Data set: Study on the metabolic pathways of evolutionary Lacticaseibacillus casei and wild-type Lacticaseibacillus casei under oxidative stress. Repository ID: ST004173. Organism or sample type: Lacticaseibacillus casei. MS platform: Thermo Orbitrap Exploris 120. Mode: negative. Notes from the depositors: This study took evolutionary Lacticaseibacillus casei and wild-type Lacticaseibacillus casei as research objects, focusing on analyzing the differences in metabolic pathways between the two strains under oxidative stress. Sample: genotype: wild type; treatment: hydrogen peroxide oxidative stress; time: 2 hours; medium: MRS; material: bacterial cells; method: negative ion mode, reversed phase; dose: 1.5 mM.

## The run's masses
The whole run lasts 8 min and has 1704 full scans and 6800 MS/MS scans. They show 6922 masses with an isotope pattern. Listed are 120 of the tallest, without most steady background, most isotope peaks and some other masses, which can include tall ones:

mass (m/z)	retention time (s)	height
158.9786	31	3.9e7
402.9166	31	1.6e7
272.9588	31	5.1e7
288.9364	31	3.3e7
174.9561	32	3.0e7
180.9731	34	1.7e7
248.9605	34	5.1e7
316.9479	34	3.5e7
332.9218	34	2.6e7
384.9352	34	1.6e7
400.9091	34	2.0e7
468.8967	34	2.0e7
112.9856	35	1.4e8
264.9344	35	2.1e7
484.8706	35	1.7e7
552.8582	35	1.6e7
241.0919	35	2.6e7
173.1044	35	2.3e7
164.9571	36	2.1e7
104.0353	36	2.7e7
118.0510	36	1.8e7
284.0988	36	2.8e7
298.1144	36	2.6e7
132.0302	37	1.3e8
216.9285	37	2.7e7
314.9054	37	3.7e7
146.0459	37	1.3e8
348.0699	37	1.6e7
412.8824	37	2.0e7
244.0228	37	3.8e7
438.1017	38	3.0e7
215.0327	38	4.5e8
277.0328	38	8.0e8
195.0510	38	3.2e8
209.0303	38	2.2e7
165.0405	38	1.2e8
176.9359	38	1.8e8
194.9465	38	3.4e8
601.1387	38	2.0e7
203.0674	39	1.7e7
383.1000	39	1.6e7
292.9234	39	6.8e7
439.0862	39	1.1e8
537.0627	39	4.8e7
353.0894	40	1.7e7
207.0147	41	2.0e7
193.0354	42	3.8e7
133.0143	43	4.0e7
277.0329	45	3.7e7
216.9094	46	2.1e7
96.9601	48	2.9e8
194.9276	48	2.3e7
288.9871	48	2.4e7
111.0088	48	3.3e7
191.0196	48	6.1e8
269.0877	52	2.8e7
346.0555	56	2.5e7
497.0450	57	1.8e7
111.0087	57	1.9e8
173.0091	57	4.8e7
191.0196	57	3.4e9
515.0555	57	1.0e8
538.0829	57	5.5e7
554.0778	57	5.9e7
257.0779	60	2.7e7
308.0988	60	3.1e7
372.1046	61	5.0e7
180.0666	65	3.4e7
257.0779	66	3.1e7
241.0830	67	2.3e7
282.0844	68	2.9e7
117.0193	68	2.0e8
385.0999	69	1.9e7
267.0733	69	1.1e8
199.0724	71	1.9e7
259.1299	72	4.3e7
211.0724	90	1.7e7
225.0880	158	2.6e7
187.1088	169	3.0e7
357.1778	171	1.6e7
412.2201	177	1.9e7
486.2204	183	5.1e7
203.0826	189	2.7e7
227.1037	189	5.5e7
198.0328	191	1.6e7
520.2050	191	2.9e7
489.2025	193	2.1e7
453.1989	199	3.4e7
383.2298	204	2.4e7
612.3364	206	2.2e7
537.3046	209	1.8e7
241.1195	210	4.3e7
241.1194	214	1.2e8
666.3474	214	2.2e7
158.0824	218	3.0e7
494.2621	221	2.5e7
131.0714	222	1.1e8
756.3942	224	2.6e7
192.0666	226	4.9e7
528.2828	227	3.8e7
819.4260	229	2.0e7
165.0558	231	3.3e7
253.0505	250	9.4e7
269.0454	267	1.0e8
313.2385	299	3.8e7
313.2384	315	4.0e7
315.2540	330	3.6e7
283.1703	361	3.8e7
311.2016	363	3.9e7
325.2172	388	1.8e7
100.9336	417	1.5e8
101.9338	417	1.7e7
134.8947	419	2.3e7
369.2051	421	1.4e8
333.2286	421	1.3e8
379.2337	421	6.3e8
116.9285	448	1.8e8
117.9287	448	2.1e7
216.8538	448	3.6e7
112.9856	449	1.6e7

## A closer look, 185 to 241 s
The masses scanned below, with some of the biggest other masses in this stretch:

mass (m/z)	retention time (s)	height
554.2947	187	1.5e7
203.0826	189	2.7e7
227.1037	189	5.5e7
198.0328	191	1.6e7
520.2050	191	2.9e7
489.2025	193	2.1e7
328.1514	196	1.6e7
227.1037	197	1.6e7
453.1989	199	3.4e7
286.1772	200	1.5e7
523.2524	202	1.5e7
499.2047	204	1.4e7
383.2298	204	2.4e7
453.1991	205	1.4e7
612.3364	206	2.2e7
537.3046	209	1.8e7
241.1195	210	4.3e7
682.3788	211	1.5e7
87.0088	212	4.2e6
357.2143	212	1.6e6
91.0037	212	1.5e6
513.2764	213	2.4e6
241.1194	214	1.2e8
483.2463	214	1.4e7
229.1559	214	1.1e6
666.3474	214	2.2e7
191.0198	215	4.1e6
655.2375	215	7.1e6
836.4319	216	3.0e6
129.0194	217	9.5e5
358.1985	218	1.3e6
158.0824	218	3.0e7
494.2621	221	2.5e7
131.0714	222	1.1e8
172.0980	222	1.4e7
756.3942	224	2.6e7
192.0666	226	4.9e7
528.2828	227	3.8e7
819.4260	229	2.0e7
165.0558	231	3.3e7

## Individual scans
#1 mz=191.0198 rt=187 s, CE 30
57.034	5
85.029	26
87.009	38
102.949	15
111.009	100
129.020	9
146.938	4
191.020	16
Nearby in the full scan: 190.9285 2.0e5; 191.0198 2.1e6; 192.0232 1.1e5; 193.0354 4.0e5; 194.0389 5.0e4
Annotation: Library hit: Citric acid; C6H8O7; [M-H]-; C(C(=O)O)C(O)(CC(=O)O)C(=O)O. Belongs to Organic acids and derivatives > Carboxylic acids and derivatives.
Peak formulas, by exact mass:
m/z 57.034 C3H5O- (loss of C3H2O6)
m/z 85.029 C4H5O2- (loss of C2H2O5)
m/z 87.009 C3H3O3- (loss of C3H4O4)
m/z 111.009 C5H3O3- (loss of CH4O4)
m/z 129.020 C5H5O4- (loss of CH2O3)
m/z 191.020 precursor

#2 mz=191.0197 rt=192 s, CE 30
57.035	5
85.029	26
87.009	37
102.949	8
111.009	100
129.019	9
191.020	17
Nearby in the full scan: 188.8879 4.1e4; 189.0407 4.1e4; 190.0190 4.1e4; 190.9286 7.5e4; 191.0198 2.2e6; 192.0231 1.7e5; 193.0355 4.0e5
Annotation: C6H8O7, seen as [M-H]-. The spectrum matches Citric acid, O=C(O)CC(O)(CC(=O)O)C(=O)O (MSI level 2).
Peak formulas, by exact mass:
m/z 57.035 C3H5O- (loss of C3H2O6)
m/z 85.029 C4H5O2- (loss of C2H2O5)
m/z 87.009 C3H3O3- (loss of C3H4O4)
m/z 111.009 C5H3O3- (loss of CH4O4)
m/z 129.019 C5H5O4- (loss of CH2O3)
m/z 191.020 precursor

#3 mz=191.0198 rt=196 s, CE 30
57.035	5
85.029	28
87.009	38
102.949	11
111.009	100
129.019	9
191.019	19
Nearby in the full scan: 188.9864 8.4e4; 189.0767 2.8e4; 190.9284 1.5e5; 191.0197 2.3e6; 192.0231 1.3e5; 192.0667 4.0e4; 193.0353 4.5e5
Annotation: Level 2: Citric acid | C6H8O7 | [M-H]- | O=C(O)CC(O)(CC(=O)O)C(=O)O. Compound class: Organic acids and derivatives / Carboxylic acids and derivatives.
Peak formulas, by exact mass:
m/z 57.035 C3H5O- (loss of C3H2O6)
m/z 85.029 C4H5O2- (loss of C2H2O5)
m/z 87.009 C3H3O3- (loss of C3H4O4)
m/z 111.009 C5H3O3- (loss of CH4O4)
m/z 129.019 C5H5O4- (loss of CH2O3)
m/z 191.019 precursor

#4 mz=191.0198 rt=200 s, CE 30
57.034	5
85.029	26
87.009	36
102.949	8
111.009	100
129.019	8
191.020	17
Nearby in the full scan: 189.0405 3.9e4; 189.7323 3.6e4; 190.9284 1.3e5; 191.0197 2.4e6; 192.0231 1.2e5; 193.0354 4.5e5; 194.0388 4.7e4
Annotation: Neutral formula C6H8O7 ([M-H]-); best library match Citric acid, SMILES O=C(O)CC(O)(CC(=O)O)C(=O)O. Class: Organic acids and derivatives / Carboxylic acids and derivatives.
Peak formulas, by exact mass:
m/z 57.034 C3H5O- (loss of C3H2O6)
m/z 85.029 C4H5O2- (loss of C2H2O5)
m/z 87.009 C3H3O3- (loss of C3H4O4)
m/z 111.009 C5H3O3- (loss of CH4O4)
m/z 129.019 C5H5O4- (loss of CH2O3)
m/z 191.020 precursor

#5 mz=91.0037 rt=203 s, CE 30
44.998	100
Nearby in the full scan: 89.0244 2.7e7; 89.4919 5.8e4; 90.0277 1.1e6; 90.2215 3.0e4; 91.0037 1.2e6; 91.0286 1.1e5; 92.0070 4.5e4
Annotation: Composition C2H3O4-; not identified further. This scan alone may not settle the call.
Peak formulas, by exact mass:
m/z 44.998 CHO2- (loss of CH2O2)

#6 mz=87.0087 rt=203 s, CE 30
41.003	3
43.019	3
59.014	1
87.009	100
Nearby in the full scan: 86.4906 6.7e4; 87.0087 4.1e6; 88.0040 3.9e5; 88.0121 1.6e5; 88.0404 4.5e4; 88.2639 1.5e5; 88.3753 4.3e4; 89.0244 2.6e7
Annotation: Composition C3H3O3-; not identified further.
Peak formulas, by exact mass:
m/z 41.003 C2HO- (loss of CH2O2)
m/z 43.019 C2H3O- (loss of CO2)
m/z 59.014 C2H3O2- (loss of CO)
m/z 87.009 precursor

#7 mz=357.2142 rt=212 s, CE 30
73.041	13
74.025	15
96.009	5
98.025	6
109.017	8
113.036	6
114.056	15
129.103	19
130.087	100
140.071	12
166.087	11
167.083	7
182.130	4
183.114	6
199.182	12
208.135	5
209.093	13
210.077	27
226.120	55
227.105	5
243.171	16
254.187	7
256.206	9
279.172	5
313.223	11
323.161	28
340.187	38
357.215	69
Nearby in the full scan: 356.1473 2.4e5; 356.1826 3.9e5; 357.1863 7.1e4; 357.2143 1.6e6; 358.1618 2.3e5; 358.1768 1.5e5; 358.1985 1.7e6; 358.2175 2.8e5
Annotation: Ion C16H29N4O5-, likely [M-H]- of C16H30N4O5; structure open. Likely class: Polypeptides.
Peak formulas, by exact mass:
m/z 73.041 C2H5N2O-
m/z 74.025 C2H4NO2-
m/z 96.009 C4H2NO2-
m/z 98.025 C4H4NO2-
m/z 113.036 C4H5N2O2-
m/z 114.056 C5H8NO2-
m/z 129.103 C6H13N2O-
m/z 130.087 C6H12NO2-
m/z 140.071 C7H10NO2-
m/z 166.087 C9H12NO2- (loss of C7H17N3O3)
m/z 167.083 C8H11N2O2- (loss of C8H18N2O3)
m/z 182.130 C9H16N3O- (loss of C7H13NO4)
m/z 183.114 C9H15N2O2- (loss of C7H14N2O3)
m/z 199.182 C11H23N2O- (loss of C5H6N2O4)
m/z 208.135 C12H18NO2- (loss of C4H11N3O3)
m/z 209.093 C10H13N2O3- (loss of C6H16N2O2)
m/z 210.077 C10H12NO4- (loss of C6H17N3O)
m/z 226.120 C10H16N3O3- (loss of C6H13NO2)
m/z 243.171 C12H23N2O3- (loss of C4H6N2O2)
m/z 254.187 C13H24N3O2- (loss of C3H5NO3)
m/z 279.172 C15H23N2O3- (loss of CH6N2O2)
m/z 340.187 C16H26N3O5- (loss of NH3)
m/z 357.215 precursor

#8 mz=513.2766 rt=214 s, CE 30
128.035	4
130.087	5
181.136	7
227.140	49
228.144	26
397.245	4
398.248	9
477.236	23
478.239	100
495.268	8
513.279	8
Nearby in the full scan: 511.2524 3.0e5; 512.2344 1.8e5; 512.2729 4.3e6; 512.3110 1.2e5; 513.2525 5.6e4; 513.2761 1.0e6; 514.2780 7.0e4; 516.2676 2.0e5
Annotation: Composition C23H38N5O8-; not identified further. The selected precursor is its M+1 isotope peak.

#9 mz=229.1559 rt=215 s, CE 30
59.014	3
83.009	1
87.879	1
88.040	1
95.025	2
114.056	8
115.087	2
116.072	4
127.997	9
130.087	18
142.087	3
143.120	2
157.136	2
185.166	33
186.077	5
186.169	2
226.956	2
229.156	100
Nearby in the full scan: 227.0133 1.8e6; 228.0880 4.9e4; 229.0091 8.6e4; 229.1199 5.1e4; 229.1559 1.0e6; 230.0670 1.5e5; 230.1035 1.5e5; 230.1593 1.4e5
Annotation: Ion C11H21N2O3-, likely [M-H]- of C11H22N2O3; structure open. Likely class: Carboxylic acids and derivatives.
Ranked candidates for C11H22N2O3 [M-H]-:
Valylleucine, CC(C)CC(NC(=O)C(N)C(C)C)C(=O)O (0.24)
ValylIsoleucine, CCC(C)C(NC(=O)C(N)C(C)C)C(=O)O (0.16)
none of these (0.60)
Peak formulas, by exact mass:
m/z 59.014 C2H3O2- (loss of C9H18N2O)
m/z 88.040 C3H6NO2- (loss of C8H15NO)
m/z 95.025 C4H3N2O-
m/z 114.056 C5H8NO2- (loss of C6H13NO)
m/z 115.087 C5H11N2O- (loss of C6H10O2)
m/z 116.072 C5H10NO2- (loss of C6H11NO)
m/z 130.087 C6H12NO2- (loss of C5H9NO)
m/z 142.087 C7H12NO2- (loss of C4H9NO)
m/z 143.120 C7H15N2O- (loss of C4H6O2)
m/z 185.166 C10H21N2O- (loss of CO2)
m/z 229.156 precursor

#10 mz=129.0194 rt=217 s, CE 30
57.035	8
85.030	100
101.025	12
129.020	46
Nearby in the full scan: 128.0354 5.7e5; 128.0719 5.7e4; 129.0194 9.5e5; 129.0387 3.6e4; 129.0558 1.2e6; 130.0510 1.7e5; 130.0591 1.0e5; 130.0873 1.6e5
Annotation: Ion C5H5O4-, likely [M-H]- of C5H6O4; structure open.
Ranked candidates for C5H6O4 [M-H]-:
Citraconic acid, CC(=CC(=O)O)C(=O)O (0.21)
2-methyl-3,4-dioxobutanoic acid, CC(C(=O)O)C(=O)C=O (0.07)
O=C1CCC(C(=O)O)O1 (0.04)
2,5-dioxopentanoic acid, O=CCCC(=O)C(=O)O (0.04)
none of these (0.64)
Peak formulas, by exact mass:
m/z 57.035 C3H5O- (loss of C2O3)
m/z 85.030 C4H5O2- (loss of CO2)
m/z 101.025 C4H5O3- (loss of CO)
m/z 129.020 precursor

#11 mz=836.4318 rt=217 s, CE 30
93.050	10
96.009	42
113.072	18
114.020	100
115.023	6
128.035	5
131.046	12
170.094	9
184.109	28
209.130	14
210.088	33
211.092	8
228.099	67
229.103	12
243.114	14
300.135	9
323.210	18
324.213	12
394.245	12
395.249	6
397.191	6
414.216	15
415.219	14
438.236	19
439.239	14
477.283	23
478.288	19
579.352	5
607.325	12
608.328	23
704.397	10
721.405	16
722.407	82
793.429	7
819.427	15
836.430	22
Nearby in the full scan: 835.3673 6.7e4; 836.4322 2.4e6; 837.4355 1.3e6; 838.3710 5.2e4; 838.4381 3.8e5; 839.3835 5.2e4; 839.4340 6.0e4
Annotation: Ion C41H58N9O10-, likely [M-H]- of C41H59N9O10; structure open.
Ranked candidates for C41H59N9O10 [M-H]-:
CCC(C)C(NC(=O)C1CCCN1C(=O)CNC(=O)C1CCCN1C(=O)C(Cc1ccccc1)NC(=O)C1CCCN1)C(=O)N1CCCC1C(=O)NC(CC(N)=O)C(=O)O (0.27)
CC(C)CC(NC(=O)C1CCCN1C(=O)CNC(=O)C1CCCN1C(=O)C(Cc1ccccc1)NC(=O)C1CCCN1)C(=O)N1CCCC1C(=O)NC(CC(N)=O)C(=O)O (in silico) (0.05)
none of these (0.68)
Peak formulas, by exact mass:
m/z 96.009 C4H2NO2-
m/z 113.072 C5H9N2O-
m/z 114.020 C4H4NO3-
m/z 128.035 C5H6NO3-
m/z 131.046 C4H7N2O3-
m/z 170.094 C7H12N3O2-
m/z 184.109 C8H14N3O2-
m/z 209.130 C11H17N2O2-
m/z 210.088 C9H12N3O3-
m/z 228.099 C9H14N3O4-
m/z 243.114 C14H15N2O2-
m/z 300.135 C16H18N3O3-
m/z 324.213 C13H30N3O6-
m/z 439.239 C29H31N2O2-
m/z 478.288 C20H40N5O8-
m/z 579.352 C28H47N6O7-
m/z 704.397 C34H54N7O9- (loss of C7H4N2O)
m/z 721.405 C37H53N8O7- (loss of C4H5NO3)
m/z 819.427 C41H57N9O9-•
m/z 836.430 precursor

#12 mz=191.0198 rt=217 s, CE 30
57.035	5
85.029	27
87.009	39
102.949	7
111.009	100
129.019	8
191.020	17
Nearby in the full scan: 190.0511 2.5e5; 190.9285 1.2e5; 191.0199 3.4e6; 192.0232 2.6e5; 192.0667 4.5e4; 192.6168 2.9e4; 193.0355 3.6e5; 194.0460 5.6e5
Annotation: Level 2: Citric acid | C6H8O7 | [M-H]- | O=C(O)CC(O)(CC(=O)O)C(=O)O.
Peak formulas, by exact mass:
m/z 57.035 C3H5O- (loss of C3H2O6)
m/z 85.029 C4H5O2- (loss of C2H2O5)
m/z 87.009 C3H3O3- (loss of C3H4O4)
m/z 111.009 C5H3O3- (loss of CH4O4)
m/z 129.019 C5H5O4- (loss of CH2O3)
m/z 191.020 precursor

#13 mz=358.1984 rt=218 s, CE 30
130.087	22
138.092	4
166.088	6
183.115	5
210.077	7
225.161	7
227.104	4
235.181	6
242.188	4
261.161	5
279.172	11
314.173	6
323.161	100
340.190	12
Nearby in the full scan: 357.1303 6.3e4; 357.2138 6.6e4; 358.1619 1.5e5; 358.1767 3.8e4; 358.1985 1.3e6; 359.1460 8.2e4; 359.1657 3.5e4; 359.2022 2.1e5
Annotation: Ion C16H28N3O6-, likely [M-H]- of C16H29N3O6; structure open. Likely class: Polypeptides.
Ranked candidates for C16H29N3O6 [M-H]-:
Asp-Ile-Leu, CCC(C)C(NC(=O)C(N)CC(=O)O)C(=O)NC(CC(C)C)C(=O)O (0.08)
Asp-Ile-Ile, CCC(C)C(NC(=O)C(NC(=O)C(N)CC(=O)O)C(C)CC)C(=O)O (0.06)
Asp-Leu-Ile, CCC(C)C(NC(=O)C(CC(C)C)NC(=O)C(N)CC(=O)O)C(=O)O (0.06)
none of these (0.80)
Peak formulas, by exact mass:
m/z 130.087 C6H12NO2-
m/z 138.092 C8H12NO-
m/z 166.088 C9H12NO2- (loss of C7H16N2O4)
m/z 183.115 C9H15N2O2- (loss of C7H13NO4)
m/z 210.077 C10H12NO4- (loss of C6H16N2O2)
m/z 225.161 C12H21N2O2- (loss of C4H7NO4)
m/z 227.104 C10H15N2O4- (loss of C6H13NO2)
m/z 235.181 C14H23N2O- (loss of C2H5NO5)
m/z 242.188 C12H24N3O2- (loss of C4H4O4)
m/z 261.161 C15H21N2O2-
m/z 279.172 C15H23N2O3- (loss of CH5NO3)
m/z 314.173 C14H24N3O5- (loss of C2H4O)
m/z 323.161 C16H23N2O5- (loss of H2O + NH3)

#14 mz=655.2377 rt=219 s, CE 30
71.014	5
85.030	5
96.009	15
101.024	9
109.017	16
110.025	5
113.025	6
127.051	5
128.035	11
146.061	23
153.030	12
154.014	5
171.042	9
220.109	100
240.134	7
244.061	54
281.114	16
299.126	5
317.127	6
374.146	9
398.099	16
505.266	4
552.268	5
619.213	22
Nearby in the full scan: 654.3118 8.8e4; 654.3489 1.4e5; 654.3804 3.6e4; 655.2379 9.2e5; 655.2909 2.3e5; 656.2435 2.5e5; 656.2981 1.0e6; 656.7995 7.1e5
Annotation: Ion C30H35N6O11-, likely [M-H]- of C30H36N6O11; structure open. Likely class: Polypeptides.
Ranked candidates for C30H36N6O11 [M-H]-:
NCC(=O)NC(Cc1ccccc1)C(=O)NC(CC(=O)O)C(=O)NCC(=O)NC(CC(=O)O)C(=O)NC(Cc1ccccc1)C(=O)O (in silico) (0.21)
none of these (0.79)
Peak formulas, by exact mass:
m/z 71.014 C3H3O2-
m/z 85.030 C4H5O2-
m/z 96.009 C4H2NO2-
m/z 101.024 C4H5O3-
m/z 109.017 C5H3NO2-•
m/z 110.025 C5H4NO2-
m/z 113.025 C5H5O3-
m/z 127.051 C5H7N2O2-
m/z 128.035 C5H6NO3-
m/z 146.061 C9H8NO-
m/z 153.030 C6H5N2O3-
m/z 154.014 C6H4NO4-
m/z 220.109 C11H14N3O2-
m/z 244.061 C13H10NO4-
m/z 281.114 C13H17N2O5-
m/z 398.099 C19H16N3O7-

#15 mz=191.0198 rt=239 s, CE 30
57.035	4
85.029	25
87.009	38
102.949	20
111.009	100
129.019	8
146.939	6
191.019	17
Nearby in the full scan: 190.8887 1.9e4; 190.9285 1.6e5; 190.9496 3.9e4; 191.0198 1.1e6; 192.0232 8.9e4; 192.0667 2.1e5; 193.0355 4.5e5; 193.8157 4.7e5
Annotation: C6H8O7, seen as [M-H]-. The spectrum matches Citric acid, O=C(O)CC(O)(CC(=O)O)C(=O)O (MSI level 2).
Peak formulas, by exact mass:
m/z 57.035 C3H5O- (loss of C3H2O6)
m/z 85.029 C4H5O2- (loss of C2H2O5)
m/z 87.009 C3H3O3- (loss of C3H4O4)
m/z 111.009 C5H3O3- (loss of CH4O4)
m/z 129.019 C5H5O4- (loss of CH2O3)
m/z 191.019 precursor

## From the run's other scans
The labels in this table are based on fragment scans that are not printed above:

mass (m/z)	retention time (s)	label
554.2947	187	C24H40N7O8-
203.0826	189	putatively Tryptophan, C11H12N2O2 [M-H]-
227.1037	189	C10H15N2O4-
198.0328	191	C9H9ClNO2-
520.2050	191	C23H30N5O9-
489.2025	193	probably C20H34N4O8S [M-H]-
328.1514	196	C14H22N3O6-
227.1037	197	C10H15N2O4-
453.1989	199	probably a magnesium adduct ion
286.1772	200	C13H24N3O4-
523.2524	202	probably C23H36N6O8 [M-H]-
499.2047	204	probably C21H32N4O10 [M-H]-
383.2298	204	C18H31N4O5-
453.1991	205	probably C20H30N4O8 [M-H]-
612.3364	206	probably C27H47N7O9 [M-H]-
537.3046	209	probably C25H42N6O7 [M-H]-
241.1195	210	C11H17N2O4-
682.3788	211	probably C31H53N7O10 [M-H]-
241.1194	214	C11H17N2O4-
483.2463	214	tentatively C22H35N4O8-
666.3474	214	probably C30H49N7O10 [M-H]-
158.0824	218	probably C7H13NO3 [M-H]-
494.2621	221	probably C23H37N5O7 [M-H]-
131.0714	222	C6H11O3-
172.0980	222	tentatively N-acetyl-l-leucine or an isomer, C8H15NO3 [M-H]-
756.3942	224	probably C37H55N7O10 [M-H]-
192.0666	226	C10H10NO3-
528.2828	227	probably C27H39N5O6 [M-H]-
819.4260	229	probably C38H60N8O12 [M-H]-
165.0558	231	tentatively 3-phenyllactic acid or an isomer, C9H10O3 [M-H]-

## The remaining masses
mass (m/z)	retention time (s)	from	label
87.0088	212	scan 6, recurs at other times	C3H3O3- (perhaps background, or a peak's tail)
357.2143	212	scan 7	probably C16H30N4O5 [M-H]-
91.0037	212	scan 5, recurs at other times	probably C2H3O4- (perhaps background, or a peak's tail)
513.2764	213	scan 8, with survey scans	probably an isotope peak of 512.2729
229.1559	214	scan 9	probably C11H22N2O3 [M-H]-
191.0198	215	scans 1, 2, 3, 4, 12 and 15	putatively Citric acid, C6H8O7 [M-H]-
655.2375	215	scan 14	probably C30H36N6O11 [M-H]-
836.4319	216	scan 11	probably C41H59N9O10 [M-H]-
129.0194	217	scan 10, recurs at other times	probably C5H6O4 [M-H]- (perhaps background, or a peak's tail)
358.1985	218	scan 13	probably C16H29N3O6 [M-H]-